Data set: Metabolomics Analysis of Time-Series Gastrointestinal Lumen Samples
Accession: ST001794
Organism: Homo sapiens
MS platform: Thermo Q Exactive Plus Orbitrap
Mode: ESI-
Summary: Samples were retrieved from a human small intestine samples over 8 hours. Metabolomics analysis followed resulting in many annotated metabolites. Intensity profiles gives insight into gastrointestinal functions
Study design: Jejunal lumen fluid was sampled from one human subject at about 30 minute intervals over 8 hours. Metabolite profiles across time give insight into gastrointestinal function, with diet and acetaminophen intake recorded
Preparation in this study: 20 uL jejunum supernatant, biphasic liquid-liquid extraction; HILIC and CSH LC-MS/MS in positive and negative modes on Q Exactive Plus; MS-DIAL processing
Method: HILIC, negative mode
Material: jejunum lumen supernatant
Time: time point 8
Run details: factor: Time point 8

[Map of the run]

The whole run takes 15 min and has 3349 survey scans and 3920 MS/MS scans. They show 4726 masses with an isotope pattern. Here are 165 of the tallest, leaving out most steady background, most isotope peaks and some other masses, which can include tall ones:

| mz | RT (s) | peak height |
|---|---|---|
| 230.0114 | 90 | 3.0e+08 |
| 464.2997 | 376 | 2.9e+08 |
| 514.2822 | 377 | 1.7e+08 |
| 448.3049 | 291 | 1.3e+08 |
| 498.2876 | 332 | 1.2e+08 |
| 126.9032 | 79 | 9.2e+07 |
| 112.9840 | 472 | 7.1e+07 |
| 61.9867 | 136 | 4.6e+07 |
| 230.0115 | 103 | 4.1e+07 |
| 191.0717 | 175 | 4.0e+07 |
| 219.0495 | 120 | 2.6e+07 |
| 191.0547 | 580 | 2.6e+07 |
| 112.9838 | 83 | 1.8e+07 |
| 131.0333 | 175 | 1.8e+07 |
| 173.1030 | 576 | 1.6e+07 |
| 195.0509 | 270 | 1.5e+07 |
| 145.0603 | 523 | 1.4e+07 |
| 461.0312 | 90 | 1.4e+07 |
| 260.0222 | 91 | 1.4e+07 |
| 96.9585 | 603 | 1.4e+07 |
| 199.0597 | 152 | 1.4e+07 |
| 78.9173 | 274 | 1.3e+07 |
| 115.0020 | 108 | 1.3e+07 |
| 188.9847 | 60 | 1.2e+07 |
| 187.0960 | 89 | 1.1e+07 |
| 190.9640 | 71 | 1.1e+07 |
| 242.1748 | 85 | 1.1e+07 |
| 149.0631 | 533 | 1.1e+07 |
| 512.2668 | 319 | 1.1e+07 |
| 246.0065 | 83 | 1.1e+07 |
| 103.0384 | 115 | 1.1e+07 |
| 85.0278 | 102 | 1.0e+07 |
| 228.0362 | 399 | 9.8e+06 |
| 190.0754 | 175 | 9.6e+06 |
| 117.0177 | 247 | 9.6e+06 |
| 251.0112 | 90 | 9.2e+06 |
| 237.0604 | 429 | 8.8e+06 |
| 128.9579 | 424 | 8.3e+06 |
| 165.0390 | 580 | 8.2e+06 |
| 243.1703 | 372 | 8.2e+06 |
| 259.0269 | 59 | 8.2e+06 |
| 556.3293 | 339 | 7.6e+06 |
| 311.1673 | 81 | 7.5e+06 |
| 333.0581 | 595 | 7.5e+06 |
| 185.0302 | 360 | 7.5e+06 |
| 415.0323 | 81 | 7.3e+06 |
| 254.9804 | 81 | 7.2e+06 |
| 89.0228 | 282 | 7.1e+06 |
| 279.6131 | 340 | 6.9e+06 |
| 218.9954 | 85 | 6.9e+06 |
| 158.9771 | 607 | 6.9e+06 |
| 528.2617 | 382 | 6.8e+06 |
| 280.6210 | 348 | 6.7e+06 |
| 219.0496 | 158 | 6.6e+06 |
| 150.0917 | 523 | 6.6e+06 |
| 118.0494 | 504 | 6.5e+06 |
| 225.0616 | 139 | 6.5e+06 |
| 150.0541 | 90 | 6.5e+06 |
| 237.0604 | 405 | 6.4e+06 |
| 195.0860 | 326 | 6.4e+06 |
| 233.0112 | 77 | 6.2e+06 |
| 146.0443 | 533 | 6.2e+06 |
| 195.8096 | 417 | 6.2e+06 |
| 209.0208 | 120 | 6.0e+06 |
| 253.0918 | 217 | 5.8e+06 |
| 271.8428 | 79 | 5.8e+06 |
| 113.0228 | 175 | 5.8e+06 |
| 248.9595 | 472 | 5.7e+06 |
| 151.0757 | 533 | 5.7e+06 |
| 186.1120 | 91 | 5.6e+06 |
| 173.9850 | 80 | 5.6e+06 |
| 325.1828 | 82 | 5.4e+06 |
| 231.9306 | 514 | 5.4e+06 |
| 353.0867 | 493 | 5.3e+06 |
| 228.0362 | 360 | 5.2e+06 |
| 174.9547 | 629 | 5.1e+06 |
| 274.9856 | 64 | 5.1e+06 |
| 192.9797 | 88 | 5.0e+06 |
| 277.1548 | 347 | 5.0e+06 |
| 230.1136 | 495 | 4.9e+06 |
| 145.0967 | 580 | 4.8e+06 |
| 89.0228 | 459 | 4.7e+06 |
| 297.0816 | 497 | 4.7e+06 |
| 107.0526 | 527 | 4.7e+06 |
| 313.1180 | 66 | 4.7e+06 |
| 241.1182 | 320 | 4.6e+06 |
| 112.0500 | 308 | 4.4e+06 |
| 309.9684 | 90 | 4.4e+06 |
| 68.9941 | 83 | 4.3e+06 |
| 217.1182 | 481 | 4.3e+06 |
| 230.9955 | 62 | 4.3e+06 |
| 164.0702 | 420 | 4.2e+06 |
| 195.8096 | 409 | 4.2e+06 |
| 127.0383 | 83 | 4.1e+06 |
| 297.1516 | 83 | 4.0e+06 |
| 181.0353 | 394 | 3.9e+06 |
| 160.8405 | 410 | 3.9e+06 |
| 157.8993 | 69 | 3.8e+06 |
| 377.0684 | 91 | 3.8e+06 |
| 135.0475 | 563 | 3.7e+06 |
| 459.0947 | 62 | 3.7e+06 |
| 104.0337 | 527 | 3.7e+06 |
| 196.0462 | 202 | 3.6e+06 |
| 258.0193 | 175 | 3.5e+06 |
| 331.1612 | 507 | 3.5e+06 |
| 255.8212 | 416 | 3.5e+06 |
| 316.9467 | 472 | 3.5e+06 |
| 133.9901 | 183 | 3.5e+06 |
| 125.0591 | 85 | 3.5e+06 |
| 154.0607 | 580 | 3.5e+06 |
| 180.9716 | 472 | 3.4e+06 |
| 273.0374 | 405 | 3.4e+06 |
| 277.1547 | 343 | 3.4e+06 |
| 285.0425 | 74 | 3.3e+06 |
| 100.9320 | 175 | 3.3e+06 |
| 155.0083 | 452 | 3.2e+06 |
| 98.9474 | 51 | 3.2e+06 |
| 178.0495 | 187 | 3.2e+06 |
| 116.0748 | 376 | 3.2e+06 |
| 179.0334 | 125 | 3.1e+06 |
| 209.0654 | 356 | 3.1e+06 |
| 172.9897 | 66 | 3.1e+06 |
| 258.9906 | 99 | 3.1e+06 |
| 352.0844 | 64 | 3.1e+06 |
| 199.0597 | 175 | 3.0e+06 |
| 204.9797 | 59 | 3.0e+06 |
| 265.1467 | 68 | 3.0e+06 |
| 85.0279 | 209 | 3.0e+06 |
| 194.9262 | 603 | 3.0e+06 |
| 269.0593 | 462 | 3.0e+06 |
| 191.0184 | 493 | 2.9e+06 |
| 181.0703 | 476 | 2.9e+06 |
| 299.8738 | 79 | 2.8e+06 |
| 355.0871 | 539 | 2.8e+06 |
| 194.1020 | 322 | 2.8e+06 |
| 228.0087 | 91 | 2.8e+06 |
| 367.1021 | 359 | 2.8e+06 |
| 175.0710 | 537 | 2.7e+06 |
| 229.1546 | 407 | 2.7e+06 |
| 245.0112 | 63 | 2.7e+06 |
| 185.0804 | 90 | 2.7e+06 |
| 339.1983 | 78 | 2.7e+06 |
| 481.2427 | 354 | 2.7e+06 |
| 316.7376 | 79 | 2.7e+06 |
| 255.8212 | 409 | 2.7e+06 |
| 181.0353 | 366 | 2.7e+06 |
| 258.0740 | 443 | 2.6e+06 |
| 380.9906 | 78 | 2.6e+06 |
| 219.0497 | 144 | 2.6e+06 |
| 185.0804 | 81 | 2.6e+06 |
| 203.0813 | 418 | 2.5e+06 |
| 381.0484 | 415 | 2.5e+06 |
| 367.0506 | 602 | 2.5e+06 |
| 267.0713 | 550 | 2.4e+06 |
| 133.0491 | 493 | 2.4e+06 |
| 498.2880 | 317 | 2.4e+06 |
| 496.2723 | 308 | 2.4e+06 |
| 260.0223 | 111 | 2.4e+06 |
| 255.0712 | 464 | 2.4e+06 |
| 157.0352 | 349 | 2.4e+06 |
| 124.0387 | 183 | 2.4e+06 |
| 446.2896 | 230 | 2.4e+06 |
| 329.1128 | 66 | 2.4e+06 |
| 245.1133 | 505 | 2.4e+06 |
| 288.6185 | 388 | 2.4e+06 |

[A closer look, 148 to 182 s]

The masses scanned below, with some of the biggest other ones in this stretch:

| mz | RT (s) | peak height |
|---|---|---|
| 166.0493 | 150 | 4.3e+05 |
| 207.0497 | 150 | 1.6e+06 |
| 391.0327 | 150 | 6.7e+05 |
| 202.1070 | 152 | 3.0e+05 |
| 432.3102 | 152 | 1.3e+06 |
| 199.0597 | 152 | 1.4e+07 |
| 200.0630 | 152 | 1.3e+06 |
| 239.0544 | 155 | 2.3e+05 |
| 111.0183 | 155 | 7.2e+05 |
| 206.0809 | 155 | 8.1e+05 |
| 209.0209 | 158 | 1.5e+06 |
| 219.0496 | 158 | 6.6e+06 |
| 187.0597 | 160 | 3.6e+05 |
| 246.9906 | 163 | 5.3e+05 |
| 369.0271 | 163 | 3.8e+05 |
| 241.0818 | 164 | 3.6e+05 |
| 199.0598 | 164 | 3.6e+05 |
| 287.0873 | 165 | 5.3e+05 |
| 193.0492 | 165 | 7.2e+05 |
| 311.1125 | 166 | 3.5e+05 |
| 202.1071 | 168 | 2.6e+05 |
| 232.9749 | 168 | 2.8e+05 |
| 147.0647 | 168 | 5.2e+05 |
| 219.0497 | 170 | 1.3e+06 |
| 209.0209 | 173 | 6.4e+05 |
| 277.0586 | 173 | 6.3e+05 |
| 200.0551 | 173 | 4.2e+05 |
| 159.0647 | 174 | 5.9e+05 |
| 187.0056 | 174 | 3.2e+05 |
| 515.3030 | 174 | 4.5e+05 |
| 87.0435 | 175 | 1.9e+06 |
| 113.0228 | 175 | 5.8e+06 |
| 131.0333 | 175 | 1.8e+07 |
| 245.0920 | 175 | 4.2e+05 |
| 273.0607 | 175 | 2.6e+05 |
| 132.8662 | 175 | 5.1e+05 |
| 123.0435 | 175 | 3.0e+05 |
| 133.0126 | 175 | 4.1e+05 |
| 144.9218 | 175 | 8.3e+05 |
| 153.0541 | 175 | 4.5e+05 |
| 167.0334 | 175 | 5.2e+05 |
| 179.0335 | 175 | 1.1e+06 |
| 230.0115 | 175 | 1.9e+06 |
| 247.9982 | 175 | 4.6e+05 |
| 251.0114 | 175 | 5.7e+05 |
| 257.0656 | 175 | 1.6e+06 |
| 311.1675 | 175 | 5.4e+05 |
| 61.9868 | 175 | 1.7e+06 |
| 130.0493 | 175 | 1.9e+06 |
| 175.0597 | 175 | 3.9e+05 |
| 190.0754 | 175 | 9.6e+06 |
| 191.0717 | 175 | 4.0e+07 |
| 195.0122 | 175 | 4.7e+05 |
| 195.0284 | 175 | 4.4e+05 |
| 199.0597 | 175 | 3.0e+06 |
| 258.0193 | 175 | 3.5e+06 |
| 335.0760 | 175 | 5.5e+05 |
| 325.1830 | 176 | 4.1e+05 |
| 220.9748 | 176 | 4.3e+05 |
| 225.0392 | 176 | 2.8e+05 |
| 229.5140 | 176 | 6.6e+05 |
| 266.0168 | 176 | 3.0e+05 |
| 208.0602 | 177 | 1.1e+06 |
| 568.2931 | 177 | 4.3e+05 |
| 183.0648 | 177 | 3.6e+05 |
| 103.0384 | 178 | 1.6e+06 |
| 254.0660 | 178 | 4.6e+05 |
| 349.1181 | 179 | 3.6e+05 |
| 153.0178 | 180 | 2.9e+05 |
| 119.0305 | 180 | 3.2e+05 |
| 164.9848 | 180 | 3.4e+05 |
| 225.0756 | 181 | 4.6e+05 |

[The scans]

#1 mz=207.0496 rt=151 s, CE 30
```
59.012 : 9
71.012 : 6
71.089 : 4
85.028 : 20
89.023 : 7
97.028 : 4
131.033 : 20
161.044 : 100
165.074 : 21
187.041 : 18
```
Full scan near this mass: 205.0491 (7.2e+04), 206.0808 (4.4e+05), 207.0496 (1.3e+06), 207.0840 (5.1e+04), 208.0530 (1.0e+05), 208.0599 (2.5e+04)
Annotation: Ion formula C7H11O7-; adduct and structure open. Estimated probability 1.00.
Peaks:
59.012: C2H3O2-
71.012: C3H3O2-
85.028: C4H5O2-
89.023: C3H5O3-
97.028: C5H5O2-
131.033: C5H7O4- (loss of C2H4O3)
161.044: C6H9O5- (loss of CH2O2)

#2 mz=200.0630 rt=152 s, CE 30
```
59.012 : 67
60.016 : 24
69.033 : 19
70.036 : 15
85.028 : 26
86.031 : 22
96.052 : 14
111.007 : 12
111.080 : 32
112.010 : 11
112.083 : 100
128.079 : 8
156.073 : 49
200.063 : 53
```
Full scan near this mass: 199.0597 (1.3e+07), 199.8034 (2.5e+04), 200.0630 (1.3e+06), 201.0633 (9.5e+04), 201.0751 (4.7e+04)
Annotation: Neutral losses: CO2 to 156.073. Low-mass fragments fit 59.012 C2H3O2-.

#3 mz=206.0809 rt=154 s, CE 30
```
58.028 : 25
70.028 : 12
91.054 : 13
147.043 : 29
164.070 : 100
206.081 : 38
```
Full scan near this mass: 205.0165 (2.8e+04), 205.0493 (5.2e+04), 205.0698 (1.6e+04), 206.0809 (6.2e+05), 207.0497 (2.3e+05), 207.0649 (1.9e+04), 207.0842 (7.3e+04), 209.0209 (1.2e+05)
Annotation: Neutral formula C11H13NO3 ([M-H]-); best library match N-acetylphenylalanine, SMILES CC(O)=NC(Cc1ccccc1)C(=O)O.
Peaks:
58.028: C2H4NO-
70.028: C3H4NO-
91.054: C7H7-
147.043: C9H7O2- (loss of C2H5NO)
164.070: C9H10NO2- (loss of C2H2O)
206.081: C11H12NO3- precursor

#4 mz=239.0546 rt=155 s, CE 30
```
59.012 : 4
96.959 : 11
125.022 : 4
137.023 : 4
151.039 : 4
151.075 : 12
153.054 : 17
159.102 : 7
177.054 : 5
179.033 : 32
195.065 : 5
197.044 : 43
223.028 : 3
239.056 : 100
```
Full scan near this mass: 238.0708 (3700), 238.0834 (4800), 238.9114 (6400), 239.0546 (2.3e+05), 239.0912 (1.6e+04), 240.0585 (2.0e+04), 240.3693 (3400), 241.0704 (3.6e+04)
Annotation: Ion formula C11H11O6-; adduct and structure open. Estimated probability 0.99.
Peaks:
59.012: C2H3O2-
125.022: C6H5O3-
137.023: C7H5O3-
151.039: C8H7O3- (loss of C3H4O3)
151.075: C9H11O2- (loss of C2O4)
153.054: C8H9O3- (loss of C3H2O3)
177.054: C10H9O3- (loss of CH2O3)
179.033: C9H7O4- (loss of C2H4O2)
195.065: C10H11O4- (loss of CO2)
197.044: C9H9O5- (loss of C2H2O)
239.056: C11H11O6- precursor

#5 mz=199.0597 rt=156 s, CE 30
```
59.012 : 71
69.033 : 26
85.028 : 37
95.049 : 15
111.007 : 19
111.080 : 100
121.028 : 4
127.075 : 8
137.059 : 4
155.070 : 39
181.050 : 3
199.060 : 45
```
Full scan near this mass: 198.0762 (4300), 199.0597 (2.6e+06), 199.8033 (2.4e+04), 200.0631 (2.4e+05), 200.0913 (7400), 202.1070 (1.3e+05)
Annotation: Best ion formula, uncertain: C9H11O5-. Estimated probability 0.50.
Peaks:
59.012: C2H3O2-
69.033: C4H5O-
85.028: C4H5O2-
95.049: C6H7O-
111.007: C5H3O3- (loss of C4H8O2)
111.080: C7H11O- (loss of C2O4)
127.075: C7H11O2- (loss of C2O3)
155.070: C8H11O3- (loss of CO2)
199.060: C9H11O5- precursor

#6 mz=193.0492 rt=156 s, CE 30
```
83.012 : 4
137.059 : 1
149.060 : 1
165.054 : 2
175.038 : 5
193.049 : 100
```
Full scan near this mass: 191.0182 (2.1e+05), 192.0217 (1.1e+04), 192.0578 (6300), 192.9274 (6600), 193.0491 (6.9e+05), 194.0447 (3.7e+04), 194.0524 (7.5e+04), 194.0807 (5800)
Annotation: Ion C10H9O4-, likely [M-H]- of C10H10O4; structure open. Estimated probability 0.80.
Peaks:
83.012: C4H3O2-
137.059: C8H9O2- (loss of C2O2)
149.060: C9H9O2- (loss of CO2)
165.054: C9H9O3- (loss of CO)
175.038: C10H7O3- (loss of H2O)
193.049: C10H9O4- precursor

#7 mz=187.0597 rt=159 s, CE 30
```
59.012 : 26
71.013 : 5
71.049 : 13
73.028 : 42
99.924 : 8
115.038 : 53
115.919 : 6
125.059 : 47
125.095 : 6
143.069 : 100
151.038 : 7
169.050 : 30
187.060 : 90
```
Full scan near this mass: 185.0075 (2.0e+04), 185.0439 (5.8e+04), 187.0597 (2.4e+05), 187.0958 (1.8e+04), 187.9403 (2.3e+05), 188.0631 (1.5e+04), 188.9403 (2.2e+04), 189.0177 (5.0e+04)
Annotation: Ion C8H11O5-, likely [M-H]- of C8H12O5; structure open. Estimated probability 0.91.
Peaks:
59.012: C2H3O2-
71.013: C3H3O2-
71.049: C4H7O-
73.028: C3H5O2-
115.038: C5H7O3- (loss of C3H4O2)
125.059: C7H9O2- (loss of CH2O3)
143.069: C7H11O3- (loss of CO2)
151.038: C8H7O3- (loss of 2 H2O)
169.050: C8H9O4- (loss of H2O)
187.060: C8H11O5- precursor

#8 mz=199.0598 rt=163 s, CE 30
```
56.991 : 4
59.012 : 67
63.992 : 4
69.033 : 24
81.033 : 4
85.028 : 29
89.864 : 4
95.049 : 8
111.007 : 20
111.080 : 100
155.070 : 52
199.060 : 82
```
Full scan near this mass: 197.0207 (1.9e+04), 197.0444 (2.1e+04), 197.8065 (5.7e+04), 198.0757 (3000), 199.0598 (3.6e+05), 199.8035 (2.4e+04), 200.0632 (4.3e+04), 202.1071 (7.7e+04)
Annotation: Best ion formula, uncertain: C9H11O5-. Estimated probability 0.50.
Peaks:
59.012: C2H3O2-
69.033: C4H5O-
81.033: C5H5O-
85.028: C4H5O2-
95.049: C6H7O-
111.007: C5H3O3- (loss of C4H8O2)
111.080: C7H11O- (loss of C2O4)
155.070: C8H11O3- (loss of CO2)
199.060: C9H11O5- precursor

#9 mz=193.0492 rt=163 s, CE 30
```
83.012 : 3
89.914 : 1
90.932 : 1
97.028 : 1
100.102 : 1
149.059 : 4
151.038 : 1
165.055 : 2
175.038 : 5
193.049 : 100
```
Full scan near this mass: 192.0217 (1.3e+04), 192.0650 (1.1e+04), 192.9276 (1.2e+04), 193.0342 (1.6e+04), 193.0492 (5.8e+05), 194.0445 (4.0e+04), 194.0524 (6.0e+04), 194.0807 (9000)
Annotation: Ion C10H9O4-, likely [M-H]- of C10H10O4; structure open. Estimated probability 0.79.
Peaks:
83.012: C4H3O2-
97.028: C5H5O2- (loss of C5H4O2)
149.059: C9H9O2- (loss of CO2)
151.038: C8H7O3- (loss of C2H2O)
165.055: C9H9O3- (loss of CO)
175.038: C10H7O3- (loss of H2O)
193.049: C10H9O4- precursor

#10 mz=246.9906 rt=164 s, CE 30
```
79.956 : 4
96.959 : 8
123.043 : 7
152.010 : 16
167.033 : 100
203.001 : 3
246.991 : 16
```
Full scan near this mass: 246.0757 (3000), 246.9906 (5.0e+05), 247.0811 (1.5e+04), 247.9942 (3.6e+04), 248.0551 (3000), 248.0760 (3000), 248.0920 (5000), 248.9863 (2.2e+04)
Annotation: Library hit: vanillic acid sulfateacid lactone; C8H8O7S; [M-H]-; COc1cc(C(=O)O)ccc1OS(=O)(=O)O. The isomer 5-Methoxysalicylic acid sulfate (COc1ccc(OS(=O)(=O)O)c(C(=O)O)c1) fits about as well.
Peaks:
96.959: HO4S-
123.043: C7H7O2-
167.033: C8H7O4- (loss of SO3)
203.001: C7H7O5S- (loss of CO2)
246.991: C8H7O7S- precursor

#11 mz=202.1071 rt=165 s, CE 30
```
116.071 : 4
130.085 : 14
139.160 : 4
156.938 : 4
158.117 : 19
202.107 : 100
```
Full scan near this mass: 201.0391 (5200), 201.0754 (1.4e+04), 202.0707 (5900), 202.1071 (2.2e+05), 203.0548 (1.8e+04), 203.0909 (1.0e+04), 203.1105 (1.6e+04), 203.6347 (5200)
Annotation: Ion C9H16NO4-, likely [M-H]- of C9H17NO4; structure open. Estimated probability 0.96.
Peaks:
116.071: C5H10NO2- (loss of C4H6O2)
130.085: C6H12NO2- (loss of C3H4O2)
158.117: C8H16NO2- (loss of CO2)
202.107: C9H16NO4- precursor

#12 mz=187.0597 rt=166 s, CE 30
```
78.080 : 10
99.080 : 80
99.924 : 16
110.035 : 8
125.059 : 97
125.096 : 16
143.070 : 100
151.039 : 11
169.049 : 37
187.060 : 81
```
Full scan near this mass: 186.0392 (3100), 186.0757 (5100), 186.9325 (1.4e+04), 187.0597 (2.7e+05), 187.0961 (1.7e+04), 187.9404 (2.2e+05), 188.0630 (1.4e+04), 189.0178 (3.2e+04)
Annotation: Ion C8H11O5-, likely [M-H]- of C8H12O5; structure open. Estimated probability 0.72.
Peaks:
99.080: C6H11O- (loss of C2O4)
125.059: C7H9O2- (loss of CH2O3)
143.070: C7H11O3- (loss of CO2)
151.039: C8H7O3- (loss of 2 H2O)
169.049: C8H9O4- (loss of H2O)
187.060: C8H11O5- precursor

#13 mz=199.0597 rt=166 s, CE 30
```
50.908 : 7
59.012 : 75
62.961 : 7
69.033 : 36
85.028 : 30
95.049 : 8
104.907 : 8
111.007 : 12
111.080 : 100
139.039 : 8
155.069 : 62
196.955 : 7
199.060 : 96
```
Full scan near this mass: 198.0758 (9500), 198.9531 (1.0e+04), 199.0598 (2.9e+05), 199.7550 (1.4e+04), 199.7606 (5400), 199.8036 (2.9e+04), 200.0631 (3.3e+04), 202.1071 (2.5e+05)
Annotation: Best ion formula, uncertain: C9H11O5-. Estimated probability 0.50.
Peaks:
59.012: C2H3O2-
69.033: C4H5O-
85.028: C4H5O2-
95.049: C6H7O-
111.007: C5H3O3- (loss of C4H8O2)
111.080: C7H11O- (loss of C2O4)
139.039: C7H7O3- (loss of C2H4O2)
155.069: C8H11O3- (loss of CO2)
199.060: C9H11O5- precursor

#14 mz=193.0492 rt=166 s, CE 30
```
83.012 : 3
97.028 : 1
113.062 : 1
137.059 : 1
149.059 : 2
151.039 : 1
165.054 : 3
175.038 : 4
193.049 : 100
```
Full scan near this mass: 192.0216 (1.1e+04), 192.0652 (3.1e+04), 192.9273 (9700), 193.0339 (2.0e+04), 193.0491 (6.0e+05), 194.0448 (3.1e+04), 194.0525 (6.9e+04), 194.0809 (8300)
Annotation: Ion C10H9O4-, likely [M-H]- of C10H10O4; structure open. Estimated probability 0.80.
Peaks:
83.012: C4H3O2-
97.028: C5H5O2- (loss of C5H4O2)
137.059: C8H9O2- (loss of C2O2)
149.059: C9H9O2- (loss of CO2)
151.039: C8H7O3- (loss of C2H2O)
165.054: C9H9O3- (loss of CO)
175.038: C10H7O3- (loss of H2O)
193.049: C10H9O4- precursor

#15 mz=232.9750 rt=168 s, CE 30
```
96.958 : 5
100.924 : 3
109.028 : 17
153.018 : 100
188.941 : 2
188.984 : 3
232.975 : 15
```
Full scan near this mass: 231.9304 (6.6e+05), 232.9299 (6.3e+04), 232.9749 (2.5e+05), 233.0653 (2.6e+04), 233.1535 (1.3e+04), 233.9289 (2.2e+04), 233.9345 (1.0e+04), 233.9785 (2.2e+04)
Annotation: Ion C7H5O7S-, likely [M-H]- of C7H6O7S; structure open. Estimated probability 0.97.
Peaks:
96.958: HO4S-
109.028: C6H5O2-
153.018: C7H5O4- (loss of SO3)
232.975: C7H5O7S- precursor
Candidates for C7H6O7S [M-H]-, with the chance of each:
3,5-Dihydroxybenzoic acid sulfate, O=C(O)c1cc(O)cc(OS(=O)(=O)O)c1, p=37%
4-Hydroxy-3-(sulfooxy)benzoic acid, O=C(O)c1ccc(O)c(OS(=O)(=O)O)c1, p=5%
O=C(O)c1ccc(OS(=O)(=O)O)c(O)c1, p=4%
other, p=54%

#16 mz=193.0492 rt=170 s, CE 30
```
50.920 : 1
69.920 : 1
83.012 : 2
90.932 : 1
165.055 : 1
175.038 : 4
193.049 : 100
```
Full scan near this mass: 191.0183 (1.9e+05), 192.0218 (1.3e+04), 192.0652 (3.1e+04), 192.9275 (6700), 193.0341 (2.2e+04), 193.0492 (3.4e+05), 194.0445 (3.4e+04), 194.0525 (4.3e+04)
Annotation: Ion C10H9O4-, likely [M-H]- of C10H10O4; structure open. Estimated probability 0.71.
Peaks:
83.012: C4H3O2-
165.055: C9H9O3- (loss of CO)
175.038: C10H7O3- (loss of H2O)
193.049: C10H9O4- precursor

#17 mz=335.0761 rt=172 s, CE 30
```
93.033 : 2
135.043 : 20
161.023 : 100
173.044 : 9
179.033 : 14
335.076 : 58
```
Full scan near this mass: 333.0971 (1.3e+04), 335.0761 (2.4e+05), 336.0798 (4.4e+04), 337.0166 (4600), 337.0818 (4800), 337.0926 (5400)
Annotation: Best ion formula, uncertain: C16H15O8-. Estimated probability 0.87.
Peaks:
135.043: C8H7O2-
161.023: C9H5O3-
173.044: C7H9O5-
179.033: C9H7O4-
335.076: C16H15O8- precursor

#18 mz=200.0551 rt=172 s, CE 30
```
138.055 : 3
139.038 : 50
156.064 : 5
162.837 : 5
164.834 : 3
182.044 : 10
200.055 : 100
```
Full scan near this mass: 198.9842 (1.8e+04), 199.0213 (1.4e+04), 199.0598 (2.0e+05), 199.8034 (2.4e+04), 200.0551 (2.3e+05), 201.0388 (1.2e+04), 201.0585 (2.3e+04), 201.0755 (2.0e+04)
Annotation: Ion C8H10NO5-, likely [M-H]- of C8H11NO5; structure open. Estimated probability 0.74.
Peaks:
138.055: C7H8NO2- (loss of CH2O3)
139.038: C7H7O3- (loss of CH3NO2)
156.064: C7H10NO3- (loss of CO2)
182.044: C8H8NO4- (loss of H2O)
200.055: C8H10NO5- precursor

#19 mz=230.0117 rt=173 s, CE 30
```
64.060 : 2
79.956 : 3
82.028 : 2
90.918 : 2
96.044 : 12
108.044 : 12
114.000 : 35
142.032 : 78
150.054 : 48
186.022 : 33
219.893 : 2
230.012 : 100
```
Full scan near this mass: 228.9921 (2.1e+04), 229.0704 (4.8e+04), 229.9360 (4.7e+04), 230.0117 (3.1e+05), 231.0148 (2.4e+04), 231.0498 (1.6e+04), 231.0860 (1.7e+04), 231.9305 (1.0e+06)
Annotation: Ion C8H8NO5S-, likely [M-H]- of C8H9NO5S; structure open. Estimated probability 1.00.
Peaks:
96.044: C5H6NO-
108.044: C6H6NO-
114.000: C4H4NOS-
142.032: C6H8NOS- (loss of C2O4)
150.054: C8H8NO2- (loss of SO3)
186.022: C7H8NO3S- (loss of CO2)
230.012: C8H8NO5S- precursor

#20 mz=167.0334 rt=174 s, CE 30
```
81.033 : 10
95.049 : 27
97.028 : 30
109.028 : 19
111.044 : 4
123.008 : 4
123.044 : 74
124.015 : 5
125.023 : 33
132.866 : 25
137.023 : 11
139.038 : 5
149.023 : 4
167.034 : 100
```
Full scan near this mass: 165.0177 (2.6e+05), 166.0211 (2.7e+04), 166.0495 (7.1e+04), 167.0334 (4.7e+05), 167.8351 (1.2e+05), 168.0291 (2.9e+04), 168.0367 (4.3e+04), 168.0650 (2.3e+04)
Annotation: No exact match. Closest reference: patulin, O=C1C=C2C(=CCOC2O)O1 ([M-H]- 153.0193), shifted by +14.0157 (+CH2). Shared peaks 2, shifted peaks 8. Formula C8H8O4, [M-H]-. The formula is firmer than the structure.
Peaks:
81.033: C5H5O- (loss of C3H2O3)
95.049: C6H7O- (loss of C2O3)
97.028: C5H5O2- (loss of C3H2O2)
109.028: C6H5O2- (loss of C2H2O2)
111.044: C6H7O2- (loss of C2O2)
123.044: C7H7O2- (loss of CO2)
125.023: C6H5O3- (loss of C2H2O)
137.023: C7H5O3- (loss of CH2O)
139.038: C7H7O3- (loss of CO)
149.023: C8H5O3- (loss of H2O)
167.034: C8H7O4- precursor

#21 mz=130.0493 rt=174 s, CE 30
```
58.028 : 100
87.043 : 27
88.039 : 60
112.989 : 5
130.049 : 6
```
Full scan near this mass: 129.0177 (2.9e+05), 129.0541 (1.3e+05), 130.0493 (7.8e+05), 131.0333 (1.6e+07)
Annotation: Ion C5H8NO3-, likely [M-H]- of C5H9NO3; structure open. Estimated probability 0.99.
Peaks:
58.028: C2H4NO- (loss of C3H4O2)
87.043: C4H7O2- (loss of HNCO)
88.039: C3H6NO2- (loss of C2H2O)
130.049: C5H8NO3- precursor
Candidates for C5H9NO3 [M-H]-, with the chance of each:
N-Acetyl-beta-alanine, CC(=O)NCCC(=O)O, p=43%
N-acetylalanine, CC(=O)NC(C)C(=O)O, p=9%
other, p=48%

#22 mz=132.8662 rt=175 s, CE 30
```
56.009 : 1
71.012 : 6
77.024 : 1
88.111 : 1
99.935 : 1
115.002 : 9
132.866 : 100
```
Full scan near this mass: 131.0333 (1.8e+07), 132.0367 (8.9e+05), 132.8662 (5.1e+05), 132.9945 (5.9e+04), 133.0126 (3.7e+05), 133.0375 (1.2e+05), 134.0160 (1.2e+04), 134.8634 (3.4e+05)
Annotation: Unassigned. The spectrum may be mixed.

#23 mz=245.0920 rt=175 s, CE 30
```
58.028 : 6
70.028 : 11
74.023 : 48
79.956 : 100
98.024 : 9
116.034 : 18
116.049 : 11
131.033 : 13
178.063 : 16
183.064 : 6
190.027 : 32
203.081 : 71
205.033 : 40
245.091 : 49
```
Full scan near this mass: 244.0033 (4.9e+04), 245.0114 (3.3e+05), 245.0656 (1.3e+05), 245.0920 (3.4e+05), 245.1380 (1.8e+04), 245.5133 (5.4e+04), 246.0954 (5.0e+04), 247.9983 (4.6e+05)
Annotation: [M-H]- of C13H14N2O3, probably N-Acetyltryptophan, CC(=O)NC(Cc1c[nH]c2ccccc12)C(=O)O. The spectrum may be mixed.

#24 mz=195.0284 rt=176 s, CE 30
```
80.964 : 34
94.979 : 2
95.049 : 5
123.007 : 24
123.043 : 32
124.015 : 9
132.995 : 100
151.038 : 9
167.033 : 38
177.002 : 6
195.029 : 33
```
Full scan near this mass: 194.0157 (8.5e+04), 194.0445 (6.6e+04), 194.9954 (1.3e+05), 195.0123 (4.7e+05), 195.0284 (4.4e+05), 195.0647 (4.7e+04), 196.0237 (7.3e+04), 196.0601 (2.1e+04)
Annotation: Ion C9H7O5-, likely [M-H]- of C9H8O5; structure open. The spectrum may be mixed.

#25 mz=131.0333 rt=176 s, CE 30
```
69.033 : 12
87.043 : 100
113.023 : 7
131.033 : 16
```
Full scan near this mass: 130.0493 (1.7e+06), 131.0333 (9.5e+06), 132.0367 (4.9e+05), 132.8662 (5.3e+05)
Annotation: Ion formula C5H7O4-; adduct and structure open. Estimated probability 1.00.
Peaks:
69.033: C4H5O- (loss of CH2O3)
87.043: C4H7O2- (loss of CO2)
113.023: C5H5O3- (loss of H2O)
131.033: C5H7O4- precursor

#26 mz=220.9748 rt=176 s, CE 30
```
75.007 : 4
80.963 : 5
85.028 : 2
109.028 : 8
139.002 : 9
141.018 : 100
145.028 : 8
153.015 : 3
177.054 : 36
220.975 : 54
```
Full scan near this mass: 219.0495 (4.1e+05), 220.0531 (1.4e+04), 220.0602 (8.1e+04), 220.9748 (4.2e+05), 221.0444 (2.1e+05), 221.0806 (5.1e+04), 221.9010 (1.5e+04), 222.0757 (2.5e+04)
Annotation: Ion C6H5O7S-, likely [M-H]- of C6H6O7S; structure open. Estimated probability 0.97.
Peaks:
75.007: C2H3O3-
80.963: HO3S-
141.018: C6H5O4- (loss of SO3)
220.975: C6H5O7S- precursor
Candidates for C6H6O7S [M-H]-, with the chance of each:
O=S(=O)(O)Oc1cc(O)c(O)c(O)c1 (in silico), p=4%
O=S(=O)(O)Oc1ccc(O)c(O)c1O (in silico), p=4%
(2,4,6-trihydroxyphenyl) hydrogen sulfate, O=S(=O)(O)Oc1c(O)cc(O)cc1O (in silico), p=3%
other, p=89%

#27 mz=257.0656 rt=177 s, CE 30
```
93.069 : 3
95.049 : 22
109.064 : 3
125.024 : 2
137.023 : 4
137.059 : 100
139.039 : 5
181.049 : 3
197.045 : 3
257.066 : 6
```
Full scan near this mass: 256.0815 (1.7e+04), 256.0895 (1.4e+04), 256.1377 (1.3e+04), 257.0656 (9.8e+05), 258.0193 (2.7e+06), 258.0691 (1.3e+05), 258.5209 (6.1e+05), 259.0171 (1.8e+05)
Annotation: Ion formula C11H13O7-; adduct and structure open. Estimated probability 1.00.
Peaks:
95.049: C6H7O-
137.059: C8H9O2-
139.039: C7H7O3-
257.066: C11H13O7- precursor

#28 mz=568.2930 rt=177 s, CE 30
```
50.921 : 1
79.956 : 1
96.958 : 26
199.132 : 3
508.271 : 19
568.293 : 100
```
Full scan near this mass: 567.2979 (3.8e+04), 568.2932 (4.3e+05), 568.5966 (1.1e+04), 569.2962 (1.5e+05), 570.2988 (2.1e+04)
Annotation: Best ion formula, uncertain: C29H46NO8S-. Estimated probability 0.59.
Peaks:
96.958: HO4S-
199.132: C11H19O3-
508.271: C27H42NO6S- (loss of C2H4O2)
568.293: C29H46NO8S- precursor

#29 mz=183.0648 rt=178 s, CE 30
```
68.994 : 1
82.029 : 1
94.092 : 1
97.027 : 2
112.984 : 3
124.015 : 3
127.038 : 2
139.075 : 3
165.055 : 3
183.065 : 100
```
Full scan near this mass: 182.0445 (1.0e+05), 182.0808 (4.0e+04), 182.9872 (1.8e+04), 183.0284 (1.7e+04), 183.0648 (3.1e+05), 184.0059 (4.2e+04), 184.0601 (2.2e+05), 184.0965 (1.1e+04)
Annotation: Ion formula C9H11O4-; adduct and structure open. Estimated probability 0.91.
Peaks:
97.027: C5H5O2- (loss of C4H6O2)
127.038: C6H7O3- (loss of C3H4O)
139.075: C8H11O2- (loss of CO2)
165.055: C9H9O3- (loss of H2O)
183.065: C9H11O4- precursor

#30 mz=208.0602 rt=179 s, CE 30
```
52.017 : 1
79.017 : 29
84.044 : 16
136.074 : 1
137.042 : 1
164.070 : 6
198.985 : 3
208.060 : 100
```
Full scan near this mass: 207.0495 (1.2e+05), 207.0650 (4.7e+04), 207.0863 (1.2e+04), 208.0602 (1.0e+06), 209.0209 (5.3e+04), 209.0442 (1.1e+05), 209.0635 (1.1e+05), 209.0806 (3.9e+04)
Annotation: Best ion formula, uncertain: C10H10NO4-. Estimated probability 0.64.
Peaks:
79.017: C5H3O-
84.044: C4H6NO-
164.070: C9H10NO2- (loss of CO2)
208.060: C10H10NO4- precursor
Candidates for C10H11NO4 [M-H]-, with the chance of each:
CN1CC23C=CC(O2)C(C(=O)O)C3C1=O, p=12%
1-(furan-2-ylmethyl)-5-oxopyrrolidine-2-carboxylic acid, O=C(O)C1CCC(=O)N1Cc1ccco1, p=8%
other, p=80%

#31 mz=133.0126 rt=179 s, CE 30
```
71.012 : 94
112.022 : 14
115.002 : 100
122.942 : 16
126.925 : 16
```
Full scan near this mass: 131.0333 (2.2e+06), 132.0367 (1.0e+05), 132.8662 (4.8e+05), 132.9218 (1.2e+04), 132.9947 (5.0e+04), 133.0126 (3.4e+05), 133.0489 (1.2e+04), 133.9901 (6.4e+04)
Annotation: Best ion formula, uncertain: C4H5O5-. Estimated probability 0.52. The spectrum may be mixed.
Peaks:
71.012: C3H3O2- (loss of CH2O3)
115.002: C4H3O4- (loss of H2O)

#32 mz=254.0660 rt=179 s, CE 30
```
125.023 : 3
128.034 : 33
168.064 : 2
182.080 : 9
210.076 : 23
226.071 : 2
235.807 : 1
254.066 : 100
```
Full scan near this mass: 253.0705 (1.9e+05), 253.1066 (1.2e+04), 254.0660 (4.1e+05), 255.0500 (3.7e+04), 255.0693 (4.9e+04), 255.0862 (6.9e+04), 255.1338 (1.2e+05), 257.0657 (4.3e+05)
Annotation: Ion formula C11H12NO6-; adduct and structure open. Estimated probability 1.00.
Peaks:
125.023: C6H5O3-
128.034: C5H6NO3-
168.064: C8H10NO3- (loss of C3H2O3)
182.080: C9H12NO3- (loss of C2O3)
210.076: C10H12NO4- (loss of CO2)
226.071: C10H12NO5- (loss of CO)
254.066: C11H12NO6- precursor

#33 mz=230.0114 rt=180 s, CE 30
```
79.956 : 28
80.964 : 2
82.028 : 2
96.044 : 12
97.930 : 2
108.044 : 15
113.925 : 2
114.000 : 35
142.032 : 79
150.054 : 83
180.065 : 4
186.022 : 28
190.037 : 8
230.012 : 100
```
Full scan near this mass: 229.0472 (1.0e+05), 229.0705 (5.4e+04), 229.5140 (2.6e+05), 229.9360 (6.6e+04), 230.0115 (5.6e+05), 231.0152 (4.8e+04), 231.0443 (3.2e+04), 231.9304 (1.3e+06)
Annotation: Ion C8H8NO5S-, likely [M-H]- of C8H9NO5S; structure open. Estimated probability 0.99.
Peaks:
96.044: C5H6NO-
108.044: C6H6NO-
114.000: C4H4NOS-
142.032: C6H8NOS- (loss of C2O4)
150.054: C8H8NO2- (loss of SO3)
186.022: C7H8NO3S- (loss of CO2)
230.012: C8H8NO5S- precursor

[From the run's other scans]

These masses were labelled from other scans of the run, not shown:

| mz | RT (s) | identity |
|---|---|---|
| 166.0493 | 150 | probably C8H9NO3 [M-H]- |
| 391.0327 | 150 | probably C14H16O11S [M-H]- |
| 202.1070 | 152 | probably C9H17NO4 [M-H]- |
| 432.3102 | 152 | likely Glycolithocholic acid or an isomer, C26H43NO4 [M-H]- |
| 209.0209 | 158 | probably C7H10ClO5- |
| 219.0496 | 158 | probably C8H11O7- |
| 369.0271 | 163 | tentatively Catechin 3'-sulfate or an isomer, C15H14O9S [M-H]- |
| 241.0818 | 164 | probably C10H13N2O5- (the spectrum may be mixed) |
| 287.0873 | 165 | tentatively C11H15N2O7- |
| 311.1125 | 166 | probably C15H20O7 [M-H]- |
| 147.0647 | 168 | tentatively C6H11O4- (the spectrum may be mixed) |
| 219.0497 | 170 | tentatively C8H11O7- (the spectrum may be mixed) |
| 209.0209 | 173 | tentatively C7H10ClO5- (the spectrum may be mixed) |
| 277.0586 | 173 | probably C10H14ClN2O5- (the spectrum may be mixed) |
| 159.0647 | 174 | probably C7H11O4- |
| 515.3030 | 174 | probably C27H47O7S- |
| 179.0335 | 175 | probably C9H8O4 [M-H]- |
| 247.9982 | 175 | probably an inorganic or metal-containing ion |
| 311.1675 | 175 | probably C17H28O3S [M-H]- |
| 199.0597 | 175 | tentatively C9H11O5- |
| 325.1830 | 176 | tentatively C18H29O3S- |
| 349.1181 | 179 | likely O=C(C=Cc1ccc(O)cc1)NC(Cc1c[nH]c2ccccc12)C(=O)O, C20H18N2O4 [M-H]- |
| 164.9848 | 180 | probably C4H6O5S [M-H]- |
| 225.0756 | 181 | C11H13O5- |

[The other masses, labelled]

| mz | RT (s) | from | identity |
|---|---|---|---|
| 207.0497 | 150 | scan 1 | C7H11O7- |
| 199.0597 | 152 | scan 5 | tentatively C9H11O5- |
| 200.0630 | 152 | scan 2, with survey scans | probably an isotope peak of 199.0597 |
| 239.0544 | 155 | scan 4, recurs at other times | C11H11O6- (perhaps background, or a peak's tail) |
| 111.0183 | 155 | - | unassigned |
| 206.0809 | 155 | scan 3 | putatively N-acetylphenylalanine, C11H13NO3 [M-H]- |
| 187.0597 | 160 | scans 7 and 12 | probably C8H12O5 [M-H]- |
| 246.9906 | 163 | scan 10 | putatively vanillic acid sulfateacid lactone or an isomer, C8H8O7S [M-H]- |
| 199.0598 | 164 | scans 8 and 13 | tentatively C9H11O5- |
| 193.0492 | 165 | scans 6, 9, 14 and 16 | probably C10H10O4 [M-H]- |
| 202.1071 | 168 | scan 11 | probably C9H17NO4 [M-H]- |
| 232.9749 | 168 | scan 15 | probably C7H6O7S [M-H]- |
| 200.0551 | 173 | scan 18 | probably C8H11NO5 [M-H]- |
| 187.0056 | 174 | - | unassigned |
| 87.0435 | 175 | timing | probably an in-source fragment of the molecule that gives 130.0493 (C5H9NO3) |
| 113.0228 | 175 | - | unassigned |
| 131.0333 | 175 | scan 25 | C5H7O4- |
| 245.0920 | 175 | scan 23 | likely N-Acetyltryptophan, C13H14N2O3 [M-H]- (the spectrum may be mixed) |
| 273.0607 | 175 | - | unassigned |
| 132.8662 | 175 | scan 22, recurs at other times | unassigned (perhaps background, or a peak's tail) |
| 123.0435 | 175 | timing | probably an in-source fragment of the molecule that gives 167.0334 (C8H8O4) |
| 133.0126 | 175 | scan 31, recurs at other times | tentatively C4H5O5- (the spectrum may be mixed) (perhaps background, or a peak's tail) |
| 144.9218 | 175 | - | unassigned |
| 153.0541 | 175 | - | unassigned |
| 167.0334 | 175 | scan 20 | probably C8H8O4 [M-H]- |
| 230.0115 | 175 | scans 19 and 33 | probably C8H9NO5S [M-H]- |
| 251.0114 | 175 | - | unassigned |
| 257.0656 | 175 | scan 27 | C11H13O7- |
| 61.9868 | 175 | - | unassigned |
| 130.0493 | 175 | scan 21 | probably C5H9NO3 [M-H]- |
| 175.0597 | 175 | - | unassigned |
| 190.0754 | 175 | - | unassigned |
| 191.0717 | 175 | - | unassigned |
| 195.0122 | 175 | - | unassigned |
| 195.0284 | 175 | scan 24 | probably C9H8O5 [M-H]- (the spectrum may be mixed) |
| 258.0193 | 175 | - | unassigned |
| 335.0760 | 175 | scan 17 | tentatively C16H15O8- |
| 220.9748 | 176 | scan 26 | probably C6H6O7S [M-H]- |
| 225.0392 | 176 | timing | probably [M+HCOO]- of the molecule that gives 179.0335 (C9H8O4) |
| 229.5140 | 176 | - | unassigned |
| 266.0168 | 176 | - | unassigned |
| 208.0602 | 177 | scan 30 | tentatively C10H10NO4- |
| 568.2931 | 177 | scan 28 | tentatively C29H46NO8S- |
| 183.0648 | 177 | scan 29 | C9H11O4- |
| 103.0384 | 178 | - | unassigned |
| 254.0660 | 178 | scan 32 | C11H12NO6- |
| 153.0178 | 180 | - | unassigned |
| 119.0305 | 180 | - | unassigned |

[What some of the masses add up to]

- At 175 s, 2 masses probably come from one molecule, C8H8O4: 167.0334 [M-H]- and 123.0435 fragment.
- At 175 s, 2 masses probably come from one molecule, C9H8O4: 179.0335 [M-H]- and 225.0392 [M+HCOO]-.
- At 175 s, 2 masses probably come from one molecule, C5H9NO3: 130.0493 [M-H]- and 87.0435 fragment.